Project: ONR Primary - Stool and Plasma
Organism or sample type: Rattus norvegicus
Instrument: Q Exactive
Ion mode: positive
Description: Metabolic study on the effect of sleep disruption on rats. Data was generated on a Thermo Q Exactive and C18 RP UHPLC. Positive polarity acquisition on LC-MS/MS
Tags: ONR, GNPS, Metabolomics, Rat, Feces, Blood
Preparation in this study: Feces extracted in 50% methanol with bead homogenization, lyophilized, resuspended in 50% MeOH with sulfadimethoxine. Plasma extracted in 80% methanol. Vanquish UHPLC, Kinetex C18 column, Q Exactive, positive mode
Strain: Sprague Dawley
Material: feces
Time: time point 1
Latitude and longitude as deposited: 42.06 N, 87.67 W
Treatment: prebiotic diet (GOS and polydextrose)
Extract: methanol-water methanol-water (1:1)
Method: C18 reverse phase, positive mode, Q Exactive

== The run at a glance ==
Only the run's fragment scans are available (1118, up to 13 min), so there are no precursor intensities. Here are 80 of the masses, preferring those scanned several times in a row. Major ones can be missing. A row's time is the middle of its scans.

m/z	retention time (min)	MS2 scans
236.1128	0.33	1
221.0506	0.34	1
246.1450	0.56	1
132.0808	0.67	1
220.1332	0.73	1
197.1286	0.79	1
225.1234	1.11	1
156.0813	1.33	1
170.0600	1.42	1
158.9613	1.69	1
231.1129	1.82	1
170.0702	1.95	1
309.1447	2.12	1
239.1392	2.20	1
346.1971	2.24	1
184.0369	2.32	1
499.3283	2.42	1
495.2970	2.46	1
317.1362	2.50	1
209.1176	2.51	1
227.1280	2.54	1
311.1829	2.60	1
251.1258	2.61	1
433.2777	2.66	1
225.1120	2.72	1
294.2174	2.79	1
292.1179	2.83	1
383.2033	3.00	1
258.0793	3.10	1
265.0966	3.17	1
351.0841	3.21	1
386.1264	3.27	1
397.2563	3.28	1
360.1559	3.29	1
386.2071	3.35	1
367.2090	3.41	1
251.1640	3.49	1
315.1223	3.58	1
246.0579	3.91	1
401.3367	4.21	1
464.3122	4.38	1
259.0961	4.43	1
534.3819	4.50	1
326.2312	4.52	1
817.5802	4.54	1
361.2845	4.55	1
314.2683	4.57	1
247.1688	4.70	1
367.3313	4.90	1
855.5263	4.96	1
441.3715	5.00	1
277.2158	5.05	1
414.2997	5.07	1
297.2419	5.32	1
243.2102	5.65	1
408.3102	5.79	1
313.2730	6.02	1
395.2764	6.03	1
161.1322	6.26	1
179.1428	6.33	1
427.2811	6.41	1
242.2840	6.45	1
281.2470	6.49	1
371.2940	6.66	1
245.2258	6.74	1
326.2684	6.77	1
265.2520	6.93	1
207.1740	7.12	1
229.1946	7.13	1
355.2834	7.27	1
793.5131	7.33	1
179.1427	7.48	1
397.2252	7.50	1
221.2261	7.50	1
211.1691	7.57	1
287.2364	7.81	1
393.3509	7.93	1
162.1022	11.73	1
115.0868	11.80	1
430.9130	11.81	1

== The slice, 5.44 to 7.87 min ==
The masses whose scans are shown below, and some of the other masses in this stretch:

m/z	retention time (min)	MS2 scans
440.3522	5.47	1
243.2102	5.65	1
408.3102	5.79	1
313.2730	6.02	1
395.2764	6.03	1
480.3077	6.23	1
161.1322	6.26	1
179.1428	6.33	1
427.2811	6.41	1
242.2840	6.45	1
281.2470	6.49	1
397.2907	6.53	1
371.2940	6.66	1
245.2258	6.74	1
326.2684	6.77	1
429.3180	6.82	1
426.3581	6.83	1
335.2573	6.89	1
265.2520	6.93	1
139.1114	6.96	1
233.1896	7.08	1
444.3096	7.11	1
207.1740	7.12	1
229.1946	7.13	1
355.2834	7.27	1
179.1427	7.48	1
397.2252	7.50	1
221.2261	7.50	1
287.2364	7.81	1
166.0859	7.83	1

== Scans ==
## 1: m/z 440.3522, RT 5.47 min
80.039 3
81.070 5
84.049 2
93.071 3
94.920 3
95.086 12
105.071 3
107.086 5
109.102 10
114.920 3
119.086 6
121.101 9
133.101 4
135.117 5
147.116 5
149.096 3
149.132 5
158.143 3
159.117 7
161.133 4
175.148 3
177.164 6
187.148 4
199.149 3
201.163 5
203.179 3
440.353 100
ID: Composition C29H46NO2+; not identified further. (p = 1.00).
Fragment ions:
81.070 C6H9+
93.071 C7H9+
95.086 C7H11+
105.071 C8H9+
107.086 C8H11+
109.102 C8H13+
119.086 C9H11+
121.101 C9H13+
133.101 C10H13+
135.117 C10H15+
147.116 C11H15+
149.096 C10H13O+
149.132 C11H17+
159.117 C12H15+
161.133 C12H17+
175.148 C13H19+
177.164 C13H21+
187.148 C14H19+
199.149 C15H19+
201.163 C15H21+
203.179 C15H23+
440.353 precursor

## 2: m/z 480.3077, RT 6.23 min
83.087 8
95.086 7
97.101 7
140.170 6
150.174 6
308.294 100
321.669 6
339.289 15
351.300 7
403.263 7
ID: Tentatively GP-NAE 18:1, CCCCCCCCC=CCCCCCCCC(=O)NCCOP(=O)(O)OCC(O)CO or a related isomer (C23H46NO7P, [M+H]+). (p = 0.56). Class: Glycerophospholipids.
Fragment ions:
83.087 C6H11+
95.086 C7H11+
97.101 C7H13+
308.294 C20H38NO+
339.289 C21H39O3+

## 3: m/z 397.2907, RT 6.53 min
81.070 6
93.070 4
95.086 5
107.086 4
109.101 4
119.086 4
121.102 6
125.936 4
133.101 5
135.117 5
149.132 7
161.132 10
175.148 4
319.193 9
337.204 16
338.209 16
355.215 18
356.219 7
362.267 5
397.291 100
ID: Fragments with one fitting formula: 161.132 C12H17+, 149.132 C11H17+, 135.117 C10H15+, 133.101 C10H13+, 121.102 C9H13+, 119.086 C9H11+, 109.101 C8H13+, 107.086 C8H11+, 95.086 C7H11+, 93.070 C7H9+, 81.070 C6H9+.

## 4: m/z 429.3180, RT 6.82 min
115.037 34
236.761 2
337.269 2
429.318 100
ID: Composition C22H46NaO6+; not identified further. (p = 0.92).
Fragment ions:
115.037 C3H8NaO3+
429.318 precursor

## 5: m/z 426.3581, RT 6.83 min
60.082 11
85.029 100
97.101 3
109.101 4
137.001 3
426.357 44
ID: Composition C25H48NO4+; not identified further. (p = 1.00).
Fragment ions:
60.082 C3H10N+
85.029 C4H5O2+
426.357 precursor

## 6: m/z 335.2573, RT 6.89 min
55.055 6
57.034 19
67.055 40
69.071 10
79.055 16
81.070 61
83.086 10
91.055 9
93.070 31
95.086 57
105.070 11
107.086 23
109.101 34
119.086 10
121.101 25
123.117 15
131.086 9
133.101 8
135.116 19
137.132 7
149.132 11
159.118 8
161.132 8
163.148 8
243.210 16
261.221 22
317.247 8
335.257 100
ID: Composition C21H35O3+; not identified further. (p = 1.00).
Fragment ions:
55.055 C4H7+
57.034 C3H5O+
67.055 C5H7+
69.071 C5H9+
79.055 C6H7+
81.070 C6H9+
83.086 C6H11+
91.055 C7H7+
93.070 C7H9+
95.086 C7H11+
105.070 C8H9+
107.086 C8H11+
109.101 C8H13+
119.086 C9H11+
121.101 C9H13+
123.117 C9H15+
131.086 C10H11+
133.101 C10H13+
135.116 C10H15+
137.132 C10H17+
149.132 C11H17+
159.118 C12H15+
161.132 C12H17+
163.148 C12H19+
243.210 C18H27+
261.221 C18H29O+
317.247 C21H33O2+
335.257 precursor

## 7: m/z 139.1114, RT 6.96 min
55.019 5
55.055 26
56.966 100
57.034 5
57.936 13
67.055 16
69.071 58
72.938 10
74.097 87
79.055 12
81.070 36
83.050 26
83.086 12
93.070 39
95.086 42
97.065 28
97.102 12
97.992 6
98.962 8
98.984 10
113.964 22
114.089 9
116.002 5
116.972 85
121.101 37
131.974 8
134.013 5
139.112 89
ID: Composition C9H15O+; not identified further. (p = 1.00).
Fragment ions:
55.019 C3H3O+
55.055 C4H7+
57.034 C3H5O+
67.055 C5H7+
69.071 C5H9+
79.055 C6H7+
81.070 C6H9+
83.050 C5H7O+
83.086 C6H11+
93.070 C7H9+
95.086 C7H11+
97.065 C6H9O+
97.102 C7H13+
121.101 C9H13+
139.112 precursor
Ranked candidates:
Trans,cis-2,6-Nonadienal, CCC=CCCC=CC=O as [M+H]+ 0.10
4-Hydroxynonenal, CCCCCC(O)C=CC=O as [M+H-H2O]+ 0.05
2-prop-2-enylcyclohexan-1-one, C=CCC1CCCCC1=O as [M+H]+ 0.03
other 0.82

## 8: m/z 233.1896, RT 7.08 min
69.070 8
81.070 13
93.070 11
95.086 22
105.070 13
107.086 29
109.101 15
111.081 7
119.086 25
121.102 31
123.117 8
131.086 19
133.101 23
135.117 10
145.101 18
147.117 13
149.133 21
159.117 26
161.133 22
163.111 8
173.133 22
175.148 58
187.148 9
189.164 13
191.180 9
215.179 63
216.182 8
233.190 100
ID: Composition C16H25O+; not identified further. (p = 1.00).
Fragment ions:
69.070 C5H9+
81.070 C6H9+
93.070 C7H9+
95.086 C7H11+
105.070 C8H9+
107.086 C8H11+
109.101 C8H13+
111.081 C7H11O+
119.086 C9H11+
121.102 C9H13+
123.117 C9H15+
131.086 C10H11+
133.101 C10H13+
135.117 C10H15+
145.101 C11H13+
147.117 C11H15+
149.133 C11H17+
159.117 C12H15+
161.133 C12H17+
163.111 C11H15O+
173.133 C13H17+
175.148 C13H19+
187.148 C14H19+
189.164 C14H21+
191.180 C14H23+
215.179 C16H23+
233.190 precursor

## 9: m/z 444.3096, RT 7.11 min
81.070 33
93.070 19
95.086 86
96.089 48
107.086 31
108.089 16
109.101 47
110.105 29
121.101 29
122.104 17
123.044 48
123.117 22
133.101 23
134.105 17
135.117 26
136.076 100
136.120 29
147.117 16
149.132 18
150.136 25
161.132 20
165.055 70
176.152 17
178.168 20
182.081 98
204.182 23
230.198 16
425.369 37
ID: [M+H]+ of C27H41NO4. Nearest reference: FA 18:2 amide of tyrosine; the fit is partial. Compound class: N-acyl amide.
Fragment ions:
81.070 C6H9+
93.070 C7H9+
95.086 C7H11+
107.086 C8H11+
109.101 C8H13+
121.101 C9H13+
123.044 C7H7O2+
123.117 C9H15+
133.101 C10H13+
135.117 C10H15+
136.076 C8H10NO+
147.117 C11H15+
149.132 C11H17+
165.055 C9H9O3+
182.081 C9H12NO3+

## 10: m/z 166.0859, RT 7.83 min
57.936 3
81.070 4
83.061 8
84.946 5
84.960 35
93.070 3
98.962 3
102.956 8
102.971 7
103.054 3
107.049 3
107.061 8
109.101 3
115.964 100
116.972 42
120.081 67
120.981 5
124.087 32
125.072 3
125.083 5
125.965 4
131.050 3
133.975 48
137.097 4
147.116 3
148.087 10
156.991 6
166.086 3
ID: Best ion formula, uncertain: C9H12NO2+. The call may need more than this one scan. Some main peaks are unassigned, so the spectrum may be mixed.

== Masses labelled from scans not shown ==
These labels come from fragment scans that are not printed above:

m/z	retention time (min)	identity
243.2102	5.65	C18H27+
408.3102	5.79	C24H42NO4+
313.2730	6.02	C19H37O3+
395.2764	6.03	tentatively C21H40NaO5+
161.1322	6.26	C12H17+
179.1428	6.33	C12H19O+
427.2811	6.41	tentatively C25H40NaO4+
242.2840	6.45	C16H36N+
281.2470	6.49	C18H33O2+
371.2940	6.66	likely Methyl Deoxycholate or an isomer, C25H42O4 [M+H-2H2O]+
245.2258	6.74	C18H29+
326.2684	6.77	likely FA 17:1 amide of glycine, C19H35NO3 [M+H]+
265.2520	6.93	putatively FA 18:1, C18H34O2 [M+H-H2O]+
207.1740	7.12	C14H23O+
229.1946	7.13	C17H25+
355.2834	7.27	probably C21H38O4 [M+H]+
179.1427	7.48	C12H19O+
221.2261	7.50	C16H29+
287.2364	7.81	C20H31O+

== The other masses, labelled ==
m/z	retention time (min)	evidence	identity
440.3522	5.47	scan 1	C29H46NO2+
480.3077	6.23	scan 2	tentatively GP-NAE 18:1 or an isomer, C23H46NO7P [M+H]+
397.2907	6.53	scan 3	unknown
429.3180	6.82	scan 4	C22H46NaO6+
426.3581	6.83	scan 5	C25H48NO4+
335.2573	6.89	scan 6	C21H35O3+
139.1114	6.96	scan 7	C9H15O+
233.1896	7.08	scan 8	C16H25O+
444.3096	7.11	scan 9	tentatively FA 18:2 amide of tyrosine or an isomer, C27H41NO4 [M+H]+
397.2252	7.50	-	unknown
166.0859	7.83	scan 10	tentatively C9H12NO2+ (the spectrum may be mixed)